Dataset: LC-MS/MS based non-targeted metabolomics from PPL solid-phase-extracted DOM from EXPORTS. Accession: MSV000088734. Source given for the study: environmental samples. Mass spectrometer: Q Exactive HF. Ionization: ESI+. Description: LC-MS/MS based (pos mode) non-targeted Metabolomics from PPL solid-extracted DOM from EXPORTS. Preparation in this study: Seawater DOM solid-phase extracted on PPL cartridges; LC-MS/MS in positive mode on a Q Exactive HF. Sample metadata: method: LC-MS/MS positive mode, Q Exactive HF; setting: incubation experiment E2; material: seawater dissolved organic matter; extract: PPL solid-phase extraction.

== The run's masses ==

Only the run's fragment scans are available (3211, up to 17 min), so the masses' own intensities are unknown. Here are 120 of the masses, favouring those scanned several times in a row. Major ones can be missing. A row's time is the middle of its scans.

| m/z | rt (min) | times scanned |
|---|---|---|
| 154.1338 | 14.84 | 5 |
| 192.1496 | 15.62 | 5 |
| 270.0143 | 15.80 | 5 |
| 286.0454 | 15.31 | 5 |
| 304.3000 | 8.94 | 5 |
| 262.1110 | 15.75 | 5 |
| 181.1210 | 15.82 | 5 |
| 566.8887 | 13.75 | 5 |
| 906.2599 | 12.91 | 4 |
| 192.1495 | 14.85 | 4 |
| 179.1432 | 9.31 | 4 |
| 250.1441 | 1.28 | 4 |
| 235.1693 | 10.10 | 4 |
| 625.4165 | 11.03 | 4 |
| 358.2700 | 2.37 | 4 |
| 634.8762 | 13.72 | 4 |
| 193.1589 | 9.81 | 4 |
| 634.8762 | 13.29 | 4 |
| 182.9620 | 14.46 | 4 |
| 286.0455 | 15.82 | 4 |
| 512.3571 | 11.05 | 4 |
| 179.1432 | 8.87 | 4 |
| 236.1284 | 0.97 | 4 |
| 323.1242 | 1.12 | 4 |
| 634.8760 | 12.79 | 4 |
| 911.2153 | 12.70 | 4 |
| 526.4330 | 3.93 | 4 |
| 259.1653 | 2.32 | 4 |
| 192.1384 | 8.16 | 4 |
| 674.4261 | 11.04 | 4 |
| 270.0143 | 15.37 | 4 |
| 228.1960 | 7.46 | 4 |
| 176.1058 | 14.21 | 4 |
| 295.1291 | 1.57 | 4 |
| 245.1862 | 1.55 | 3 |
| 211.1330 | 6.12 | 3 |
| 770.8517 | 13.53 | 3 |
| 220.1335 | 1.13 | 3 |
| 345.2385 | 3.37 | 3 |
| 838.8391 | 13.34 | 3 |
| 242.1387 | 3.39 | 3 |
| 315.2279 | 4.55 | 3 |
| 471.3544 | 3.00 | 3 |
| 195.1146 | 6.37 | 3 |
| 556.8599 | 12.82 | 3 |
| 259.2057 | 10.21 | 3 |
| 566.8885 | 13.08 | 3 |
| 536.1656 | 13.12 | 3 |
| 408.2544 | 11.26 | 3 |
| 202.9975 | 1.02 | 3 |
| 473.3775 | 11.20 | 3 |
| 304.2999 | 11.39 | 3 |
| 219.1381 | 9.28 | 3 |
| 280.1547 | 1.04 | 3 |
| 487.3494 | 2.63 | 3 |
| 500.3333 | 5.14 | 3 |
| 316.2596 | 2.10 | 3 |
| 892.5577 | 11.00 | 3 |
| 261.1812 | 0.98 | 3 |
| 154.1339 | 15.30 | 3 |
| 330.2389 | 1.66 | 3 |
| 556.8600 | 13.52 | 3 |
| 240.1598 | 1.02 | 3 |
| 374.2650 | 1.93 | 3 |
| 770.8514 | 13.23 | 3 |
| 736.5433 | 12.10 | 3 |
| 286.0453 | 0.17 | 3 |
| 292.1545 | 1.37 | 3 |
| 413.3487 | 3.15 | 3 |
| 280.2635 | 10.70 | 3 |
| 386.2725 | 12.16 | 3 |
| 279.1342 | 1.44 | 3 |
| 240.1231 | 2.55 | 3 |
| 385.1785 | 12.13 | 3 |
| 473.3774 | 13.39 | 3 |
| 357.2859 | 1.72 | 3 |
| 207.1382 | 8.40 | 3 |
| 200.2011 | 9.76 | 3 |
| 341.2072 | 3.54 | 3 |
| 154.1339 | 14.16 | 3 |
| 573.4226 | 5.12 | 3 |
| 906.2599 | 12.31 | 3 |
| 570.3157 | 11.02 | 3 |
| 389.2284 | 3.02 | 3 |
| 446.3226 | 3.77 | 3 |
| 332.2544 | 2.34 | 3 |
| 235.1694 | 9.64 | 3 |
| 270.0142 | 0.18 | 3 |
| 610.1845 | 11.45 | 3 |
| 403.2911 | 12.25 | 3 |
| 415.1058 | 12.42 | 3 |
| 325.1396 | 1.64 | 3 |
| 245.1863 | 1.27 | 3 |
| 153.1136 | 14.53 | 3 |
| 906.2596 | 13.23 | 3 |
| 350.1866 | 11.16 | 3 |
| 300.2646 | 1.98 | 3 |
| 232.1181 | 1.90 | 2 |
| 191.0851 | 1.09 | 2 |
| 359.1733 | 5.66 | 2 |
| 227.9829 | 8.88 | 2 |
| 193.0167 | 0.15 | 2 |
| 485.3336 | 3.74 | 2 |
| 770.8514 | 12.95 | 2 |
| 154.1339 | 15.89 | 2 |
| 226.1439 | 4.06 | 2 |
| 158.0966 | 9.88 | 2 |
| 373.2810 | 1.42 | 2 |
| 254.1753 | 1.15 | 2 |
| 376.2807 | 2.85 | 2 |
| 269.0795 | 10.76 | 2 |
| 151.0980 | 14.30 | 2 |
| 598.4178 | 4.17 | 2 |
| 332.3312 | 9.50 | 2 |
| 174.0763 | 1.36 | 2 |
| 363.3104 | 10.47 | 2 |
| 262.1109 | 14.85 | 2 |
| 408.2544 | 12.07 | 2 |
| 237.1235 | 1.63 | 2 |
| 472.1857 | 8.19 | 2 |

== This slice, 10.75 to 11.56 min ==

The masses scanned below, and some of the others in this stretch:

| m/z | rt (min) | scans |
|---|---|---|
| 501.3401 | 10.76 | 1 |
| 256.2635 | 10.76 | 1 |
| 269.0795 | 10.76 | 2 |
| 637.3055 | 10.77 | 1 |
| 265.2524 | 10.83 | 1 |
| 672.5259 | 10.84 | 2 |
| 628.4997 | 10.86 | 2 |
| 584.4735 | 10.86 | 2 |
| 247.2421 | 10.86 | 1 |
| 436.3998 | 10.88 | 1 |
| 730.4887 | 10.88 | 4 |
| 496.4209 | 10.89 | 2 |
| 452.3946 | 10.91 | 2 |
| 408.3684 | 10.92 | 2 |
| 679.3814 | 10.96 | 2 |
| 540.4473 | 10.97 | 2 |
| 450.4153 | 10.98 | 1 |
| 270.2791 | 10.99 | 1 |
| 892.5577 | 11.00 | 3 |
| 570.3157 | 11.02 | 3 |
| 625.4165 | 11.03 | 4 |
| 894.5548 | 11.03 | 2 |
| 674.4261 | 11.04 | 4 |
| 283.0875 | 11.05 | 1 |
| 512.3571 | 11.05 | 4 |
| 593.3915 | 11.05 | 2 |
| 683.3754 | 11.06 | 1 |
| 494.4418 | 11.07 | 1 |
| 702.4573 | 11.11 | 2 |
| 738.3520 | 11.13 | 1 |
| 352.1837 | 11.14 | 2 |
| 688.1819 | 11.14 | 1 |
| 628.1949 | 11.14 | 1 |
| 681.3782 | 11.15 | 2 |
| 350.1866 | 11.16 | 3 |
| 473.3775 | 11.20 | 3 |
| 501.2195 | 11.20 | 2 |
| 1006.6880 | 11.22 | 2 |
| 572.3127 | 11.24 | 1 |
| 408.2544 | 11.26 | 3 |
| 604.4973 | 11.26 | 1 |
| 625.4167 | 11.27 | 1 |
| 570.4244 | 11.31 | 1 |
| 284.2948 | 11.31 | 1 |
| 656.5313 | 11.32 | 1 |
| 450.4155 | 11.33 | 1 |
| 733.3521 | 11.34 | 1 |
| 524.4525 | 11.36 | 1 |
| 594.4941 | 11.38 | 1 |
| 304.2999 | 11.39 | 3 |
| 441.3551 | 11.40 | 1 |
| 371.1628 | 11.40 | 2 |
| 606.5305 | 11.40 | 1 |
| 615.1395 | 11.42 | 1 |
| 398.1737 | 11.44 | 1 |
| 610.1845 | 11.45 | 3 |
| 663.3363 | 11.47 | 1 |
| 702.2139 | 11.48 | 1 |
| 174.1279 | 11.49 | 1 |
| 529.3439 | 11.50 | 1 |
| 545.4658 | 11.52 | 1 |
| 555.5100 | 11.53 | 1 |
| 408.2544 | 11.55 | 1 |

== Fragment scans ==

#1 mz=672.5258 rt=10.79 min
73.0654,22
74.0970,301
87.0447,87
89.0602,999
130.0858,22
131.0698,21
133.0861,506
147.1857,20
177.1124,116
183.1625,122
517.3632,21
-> Ion formula probably C34H74NO11+. Confidence 0.87. Class: Organooxygen compounds.
Annotated peaks:
  87.0447: C4H7O2+
  89.0602: C4H9O2+
  133.0861: C6H13O3+
  177.1124: C8H17O4+

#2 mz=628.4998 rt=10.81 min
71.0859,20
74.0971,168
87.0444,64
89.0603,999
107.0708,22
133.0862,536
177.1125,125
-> Composition C32H70NO10+; not identified further. Confidence 0.96.
Annotated peaks:
  87.0444: C4H7O2+
  89.0603: C4H9O2+
  133.0862: C6H13O3+
  177.1125: C8H17O4+

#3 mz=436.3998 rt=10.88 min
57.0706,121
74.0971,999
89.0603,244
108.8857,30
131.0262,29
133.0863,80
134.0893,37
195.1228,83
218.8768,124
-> Ion formula probably C24H54NO5+. Confidence 0.87. Class: Organooxygen compounds.
Annotated peaks:
  57.0706: C4H9+
  195.1228: C8H19O5+

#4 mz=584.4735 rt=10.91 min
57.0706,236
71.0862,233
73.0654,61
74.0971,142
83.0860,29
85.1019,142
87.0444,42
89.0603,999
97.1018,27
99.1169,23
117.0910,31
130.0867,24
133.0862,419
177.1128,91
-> Tentatively CCCCCCCCCCCCCCOCCOCCOCCOCCOCCOCCOCCOCCO or a related isomer (C30H62O9, [M+NH4]+). Confidence 0.60. Class: Organooxygen compounds.
Annotated peaks:
  57.0706: C4H9+
  71.0862: C5H11+
  73.0654: C4H9O+
  85.1019: C6H13+
  87.0444: C4H7O2+
  89.0603: C4H9O2+
  133.0862: C6H13O3+
  177.1128: C8H17O4+

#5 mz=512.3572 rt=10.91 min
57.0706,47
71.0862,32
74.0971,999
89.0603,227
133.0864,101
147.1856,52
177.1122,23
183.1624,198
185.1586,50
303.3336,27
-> Small ions: 133.0864 C6H13O3+, 89.0603 C4H9O2+, 74.0971 C4H12N+. Formula candidates: C28H50NO7+ 0.26.

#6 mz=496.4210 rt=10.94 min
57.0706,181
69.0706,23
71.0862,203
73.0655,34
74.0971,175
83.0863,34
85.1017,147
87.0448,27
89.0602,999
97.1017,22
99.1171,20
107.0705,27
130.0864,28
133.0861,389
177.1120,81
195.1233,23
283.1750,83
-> Tentatively 3,6,9,12,15,18-Hexaoxadotriacontan-1-ol, CCCCCCCCCCCCCCOCCOCCOCCOCCOCCOCCO or a related isomer (C26H54O7, [M+NH4]+). Confidence 0.57. Class: Organooxygen compounds.
Annotated peaks:
  57.0706: C4H9+
  71.0862: C5H11+
  85.1017: C6H13+

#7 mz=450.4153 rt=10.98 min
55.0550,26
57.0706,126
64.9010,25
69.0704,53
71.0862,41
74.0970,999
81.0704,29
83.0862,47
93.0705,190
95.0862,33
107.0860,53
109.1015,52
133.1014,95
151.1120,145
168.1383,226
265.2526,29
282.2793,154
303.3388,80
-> Small ions: 151.1120 C10H15O+, 133.1014 C10H13+, 109.1015 C8H13+, 107.0860 C8H11+, 93.0705 C7H9+, 74.0970 C4H12N+, 69.0704 C5H9+, 57.0706 C4H9+.

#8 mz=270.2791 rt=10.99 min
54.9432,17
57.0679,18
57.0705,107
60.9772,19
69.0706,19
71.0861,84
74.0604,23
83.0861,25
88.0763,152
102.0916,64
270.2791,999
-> Tentatively Heptadecanamide, CCCCCCCCCCCCCCCCC(N)=O or a related isomer (C17H35NO, [M+H]+). Confidence 0.55. Class: Fatty Acyls.
Annotated peaks:
  57.0705: C4H9+
  69.0706: C5H9+
  71.0861: C5H11+
  74.0604: C3H8NO+
  83.0861: C6H11+
  88.0763: C4H10NO+
  102.0916: C5H12NO+
  270.2791: C17H36NO+ (precursor)

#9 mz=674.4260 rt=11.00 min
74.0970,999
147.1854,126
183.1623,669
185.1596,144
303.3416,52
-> Small ions: 74.0970 C4H12N+. Formula candidates: C38H60NO9+ 0.39.

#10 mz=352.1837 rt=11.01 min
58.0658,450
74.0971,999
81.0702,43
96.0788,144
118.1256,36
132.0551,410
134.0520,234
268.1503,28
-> Small ions: 74.0971 C4H12N+, 58.0658 C3H8N+.

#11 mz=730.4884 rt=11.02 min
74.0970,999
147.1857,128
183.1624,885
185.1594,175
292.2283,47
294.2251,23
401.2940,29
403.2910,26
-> Small ions: 74.0970 C4H12N+. Formula candidates: C42H68NO9+ 0.43.

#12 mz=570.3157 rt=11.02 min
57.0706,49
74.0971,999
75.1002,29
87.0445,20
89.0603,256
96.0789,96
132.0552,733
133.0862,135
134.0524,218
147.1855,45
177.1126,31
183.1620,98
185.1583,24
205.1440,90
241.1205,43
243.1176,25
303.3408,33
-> Small ions: 133.0862 C6H13O3+, 89.0603 C4H9O2+, 74.0971 C4H12N+. Formula candidates: C27H50NNaO8P+ 0.11.

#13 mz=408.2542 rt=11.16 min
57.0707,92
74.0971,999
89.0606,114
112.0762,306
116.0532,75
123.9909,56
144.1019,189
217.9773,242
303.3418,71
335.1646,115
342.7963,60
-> Formula candidates: C26H34NO3+ 0.51. The first would be C26H33NO3 as [M+H]+. If C26H34NO3+: assigned ions: 335.1646 C22H23O3+, 144.1019 C7H14NO2+, 112.0762 C6H10NO+, 74.0971 C4H12N+, 57.0707 C4H9+.

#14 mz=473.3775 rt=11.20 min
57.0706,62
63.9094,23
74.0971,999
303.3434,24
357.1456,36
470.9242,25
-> Small ions: 74.0971 C4H12N+, 57.0706 C4H9+. Formula candidates: C26H53N2O3S+ 0.27.

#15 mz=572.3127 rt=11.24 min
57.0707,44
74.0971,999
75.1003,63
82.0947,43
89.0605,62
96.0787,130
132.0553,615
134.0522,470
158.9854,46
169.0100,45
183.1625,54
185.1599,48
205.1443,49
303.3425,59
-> Small ions: 89.0605 C4H9O2+, 74.0971 C4H12N+.

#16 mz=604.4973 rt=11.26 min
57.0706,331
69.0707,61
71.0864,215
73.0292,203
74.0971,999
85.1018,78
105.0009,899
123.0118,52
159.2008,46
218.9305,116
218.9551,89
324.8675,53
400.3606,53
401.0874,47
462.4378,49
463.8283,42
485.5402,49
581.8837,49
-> Ion formula probably C34H70NO5S+. Confidence 0.64.
Annotated peaks:
  57.0706: C4H9+
  69.0707: C5H9+
  71.0864: C5H11+
  73.0292: C3H5O2+
  85.1018: C6H13+
  105.0009: C3H5O2S+
  123.0118: C3H7O3S+

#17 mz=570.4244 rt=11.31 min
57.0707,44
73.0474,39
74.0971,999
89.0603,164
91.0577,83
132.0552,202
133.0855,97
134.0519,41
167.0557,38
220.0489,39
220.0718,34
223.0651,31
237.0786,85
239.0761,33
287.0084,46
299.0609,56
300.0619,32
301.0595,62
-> Small ions: 89.0603 C4H9O2+, 74.0971 C4H12N+.

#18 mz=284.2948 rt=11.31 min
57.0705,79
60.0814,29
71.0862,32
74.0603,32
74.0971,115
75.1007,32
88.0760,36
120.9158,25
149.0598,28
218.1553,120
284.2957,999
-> Ion C18H38NO+, likely [M+H]+ of C18H37NO; structure open. Confidence 0.87.
Annotated peaks:
  57.0705: C4H9+
  60.0814: C3H10N+
  71.0862: C5H11+
  74.0603: C3H8NO+
  74.0971: C4H12N+
  88.0760: C4H10NO+
  284.2957: C18H38NO+ (precursor)
Chance of each structure for C18H37NO [M+H]+:
  N,N-diethyltetradecanamide, CCCCCCCCCCCCCC(=O)N(CC)CC 22%
  not listed 78%

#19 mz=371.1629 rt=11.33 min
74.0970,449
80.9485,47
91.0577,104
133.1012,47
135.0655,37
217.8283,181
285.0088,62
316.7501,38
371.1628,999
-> Reads as siloxane background ion. A better scan would help confirm this. Confidence 0.93.

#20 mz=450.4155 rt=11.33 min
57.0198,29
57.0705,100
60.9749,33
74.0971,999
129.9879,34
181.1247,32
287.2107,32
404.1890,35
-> Small ions: 74.0971 C4H12N+, 57.0705 C4H9+.

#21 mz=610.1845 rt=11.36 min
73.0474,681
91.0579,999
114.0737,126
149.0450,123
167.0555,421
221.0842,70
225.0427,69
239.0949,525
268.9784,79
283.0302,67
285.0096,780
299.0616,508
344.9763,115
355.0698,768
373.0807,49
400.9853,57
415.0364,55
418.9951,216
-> Reads as siloxane background ion. Confidence 0.95.

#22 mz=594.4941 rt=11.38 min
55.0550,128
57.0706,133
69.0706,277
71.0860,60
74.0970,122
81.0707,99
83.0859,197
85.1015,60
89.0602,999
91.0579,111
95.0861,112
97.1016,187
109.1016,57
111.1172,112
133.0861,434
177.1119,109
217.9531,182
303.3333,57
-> Tentatively CCCCCCCCC=CCCCCCCCCOCCOCCOCCOCCOCCOCCOCCO or a related isomer (C32H64O8, [M+NH4]+). Confidence 0.59. Class: Organooxygen compounds.
Annotated peaks:
  55.0550: C4H7+
  57.0706: C4H9+
  69.0706: C5H9+
  71.0860: C5H11+
  81.0707: C6H9+
  83.0859: C6H11+
  85.1015: C6H13+
  95.0861: C7H11+
  97.1016: C7H13+
  109.1016: C8H13+
  111.1172: C8H15+

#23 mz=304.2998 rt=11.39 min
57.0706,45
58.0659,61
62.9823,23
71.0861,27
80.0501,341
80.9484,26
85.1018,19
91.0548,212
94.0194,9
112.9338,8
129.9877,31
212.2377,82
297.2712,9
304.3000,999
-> [M]+ of C21H38N; probably Benzododecinium, CCCCCCCCCCCC[N+](C)(C)Cc1ccccc1 or a near isomer. Confidence 0.71.
Annotated peaks:
  57.0706: C4H9+
  58.0659: C3H8N+
  71.0861: C5H11+
  80.0501: C5H6N+
  85.1018: C6H13+
  91.0548: C7H7+
  212.2377: C14H30N+ (loss of C7H8)
  304.3000: C21H38N+ (precursor)

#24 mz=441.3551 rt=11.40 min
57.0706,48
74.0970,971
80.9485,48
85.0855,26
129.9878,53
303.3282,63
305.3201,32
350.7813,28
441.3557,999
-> Composition C24H50NaO5+; not identified further. This ion alone may not settle the call.

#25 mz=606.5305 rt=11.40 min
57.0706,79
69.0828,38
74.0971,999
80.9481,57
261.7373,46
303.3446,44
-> Small ions: 74.0971 C4H12N+, 57.0706 C4H9+. Formula candidates: C34H72NO7+ 0.40.

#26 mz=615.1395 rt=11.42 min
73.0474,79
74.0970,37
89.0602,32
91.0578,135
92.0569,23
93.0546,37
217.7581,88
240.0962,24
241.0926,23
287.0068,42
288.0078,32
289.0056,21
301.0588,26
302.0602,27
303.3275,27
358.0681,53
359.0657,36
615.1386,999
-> Small ions: 93.0546 C3H9O3+, 89.0602 C4H9O2+, 74.0970 C4H12N+.

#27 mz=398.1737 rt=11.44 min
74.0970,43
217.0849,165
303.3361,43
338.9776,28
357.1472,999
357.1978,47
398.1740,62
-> Formula candidates: C24H25NNaO3+ 0.43.

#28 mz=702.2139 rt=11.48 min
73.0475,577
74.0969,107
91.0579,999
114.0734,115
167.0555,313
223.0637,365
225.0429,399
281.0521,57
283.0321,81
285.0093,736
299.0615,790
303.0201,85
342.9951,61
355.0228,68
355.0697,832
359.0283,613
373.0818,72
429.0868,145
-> Reads as siloxane background ion. Confidence 0.95.

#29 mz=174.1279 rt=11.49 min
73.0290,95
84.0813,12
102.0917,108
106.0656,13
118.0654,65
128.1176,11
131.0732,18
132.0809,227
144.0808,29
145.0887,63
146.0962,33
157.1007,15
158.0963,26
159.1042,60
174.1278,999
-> [M+H]+ of C12H15N, probably 2,2,4-Trimethyl-1,2-dihydroquinoline, CC1=CC(C)(C)Nc2ccccc21. Confidence 0.76. Class: Quinolines and derivatives.
Annotated peaks:
  84.0813: C5H10N+ (loss of C7H6)
  106.0656: C7H8N+ (loss of C5H8)
  118.0654: C8H8N+ (loss of C4H8)
  132.0809: C9H10N+ (loss of C3H6)
  144.0808: C10H10N+ (loss of C2H6)
  145.0887: C10H11N+•
  146.0962: C10H12N+ (loss of C2H4)
  158.0963: C11H12N+ (loss of CH4)
  159.1042: C11H13N+•
  174.1278: C12H16N+ (precursor)
Chance of each structure for C12H15N [M+H]+:
  2,2,4-Trimethyl-1,2-dihydroquinoline, CC1=CC(C)(C)Nc2ccccc21 76%
  not listed 24%

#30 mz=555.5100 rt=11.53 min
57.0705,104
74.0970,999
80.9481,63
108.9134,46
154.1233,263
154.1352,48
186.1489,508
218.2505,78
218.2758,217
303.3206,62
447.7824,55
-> Small ions: 154.1233 C9H16NO+, 74.0970 C4H12N+, 57.0705 C4H9+.

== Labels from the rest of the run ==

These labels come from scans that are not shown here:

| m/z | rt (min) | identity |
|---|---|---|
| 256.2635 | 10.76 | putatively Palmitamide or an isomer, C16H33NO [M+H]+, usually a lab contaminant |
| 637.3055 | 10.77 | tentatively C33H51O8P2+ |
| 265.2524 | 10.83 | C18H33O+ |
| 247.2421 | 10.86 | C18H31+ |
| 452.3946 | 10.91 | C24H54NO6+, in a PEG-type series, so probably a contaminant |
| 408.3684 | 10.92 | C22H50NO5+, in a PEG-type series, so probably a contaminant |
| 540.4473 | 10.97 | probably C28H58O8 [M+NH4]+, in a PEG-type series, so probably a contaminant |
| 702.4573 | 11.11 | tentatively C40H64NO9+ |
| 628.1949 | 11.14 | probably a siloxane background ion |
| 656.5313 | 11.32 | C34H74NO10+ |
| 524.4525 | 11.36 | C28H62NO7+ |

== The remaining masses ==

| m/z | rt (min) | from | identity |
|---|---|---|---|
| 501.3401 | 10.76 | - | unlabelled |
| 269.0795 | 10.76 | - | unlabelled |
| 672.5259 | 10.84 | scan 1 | tentatively C34H74NO11+, in a PEG-type series, so probably a contaminant |
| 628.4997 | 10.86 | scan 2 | C32H70NO10+, in a PEG-type series, so probably a contaminant |
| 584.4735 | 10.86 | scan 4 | tentatively CCCCCCCCCCCCCCOCCOCCOCCOCCOCCOCCOCCOCCO or an isomer, C30H62O9 [M+NH4]+, usually a lab contaminant |
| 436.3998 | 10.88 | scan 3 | tentatively C24H54NO5+ |
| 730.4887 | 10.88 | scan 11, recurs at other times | unlabelled (perhaps background, or a peak's tail) |
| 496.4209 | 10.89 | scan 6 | tentatively 3,6,9,12,15,18-Hexaoxadotriacontan-1-ol or an isomer, C26H54O7 [M+NH4]+, usually a lab contaminant |
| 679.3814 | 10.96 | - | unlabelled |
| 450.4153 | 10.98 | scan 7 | unlabelled |
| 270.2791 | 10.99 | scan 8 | tentatively Heptadecanamide or an isomer, C17H35NO [M+H]+, usually a lab contaminant |
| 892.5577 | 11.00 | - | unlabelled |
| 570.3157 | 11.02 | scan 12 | unlabelled |
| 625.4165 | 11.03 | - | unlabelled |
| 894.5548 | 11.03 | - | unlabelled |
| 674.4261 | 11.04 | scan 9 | unlabelled |
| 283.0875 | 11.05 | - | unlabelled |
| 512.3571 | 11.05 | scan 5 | unlabelled |
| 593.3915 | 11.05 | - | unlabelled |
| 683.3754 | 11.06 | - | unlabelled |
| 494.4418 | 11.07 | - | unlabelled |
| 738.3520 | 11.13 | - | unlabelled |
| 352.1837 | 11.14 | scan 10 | unlabelled |
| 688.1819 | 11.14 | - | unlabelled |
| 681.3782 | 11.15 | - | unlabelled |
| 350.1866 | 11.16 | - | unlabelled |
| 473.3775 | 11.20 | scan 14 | unlabelled |
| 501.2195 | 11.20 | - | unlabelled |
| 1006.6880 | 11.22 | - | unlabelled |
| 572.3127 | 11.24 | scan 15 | unlabelled |
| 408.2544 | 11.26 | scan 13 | unlabelled |
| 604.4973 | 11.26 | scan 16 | tentatively C34H70NO5S+ |
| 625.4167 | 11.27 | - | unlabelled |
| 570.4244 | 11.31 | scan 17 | unlabelled |
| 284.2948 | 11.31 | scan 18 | probably C18H37NO [M+H]+ |
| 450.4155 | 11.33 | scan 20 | unlabelled |
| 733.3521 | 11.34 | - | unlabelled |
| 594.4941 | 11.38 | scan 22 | tentatively CCCCCCCCC=CCCCCCCCCOCCOCCOCCOCCOCCOCCOCCO or an isomer, C32H64O8 [M+NH4]+, usually a lab contaminant |
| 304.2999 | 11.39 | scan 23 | likely Benzododecinium or an isomer, C21H38N [M]+, usually a lab contaminant |
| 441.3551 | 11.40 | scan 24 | probably C24H50NaO5+ |
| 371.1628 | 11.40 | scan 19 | probably a siloxane background ion |
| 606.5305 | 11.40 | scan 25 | unlabelled |
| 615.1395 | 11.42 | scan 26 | unlabelled |
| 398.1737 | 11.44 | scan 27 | unlabelled |
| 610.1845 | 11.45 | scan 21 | probably a siloxane background ion |
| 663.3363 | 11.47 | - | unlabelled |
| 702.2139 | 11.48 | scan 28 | probably a siloxane background ion |
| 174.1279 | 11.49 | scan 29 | likely 2,2,4-Trimethyl-1,2-dihydroquinoline, C12H15N [M+H]+, usually a lab contaminant |
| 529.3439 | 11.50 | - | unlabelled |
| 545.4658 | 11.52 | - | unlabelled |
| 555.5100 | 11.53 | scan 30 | unlabelled |
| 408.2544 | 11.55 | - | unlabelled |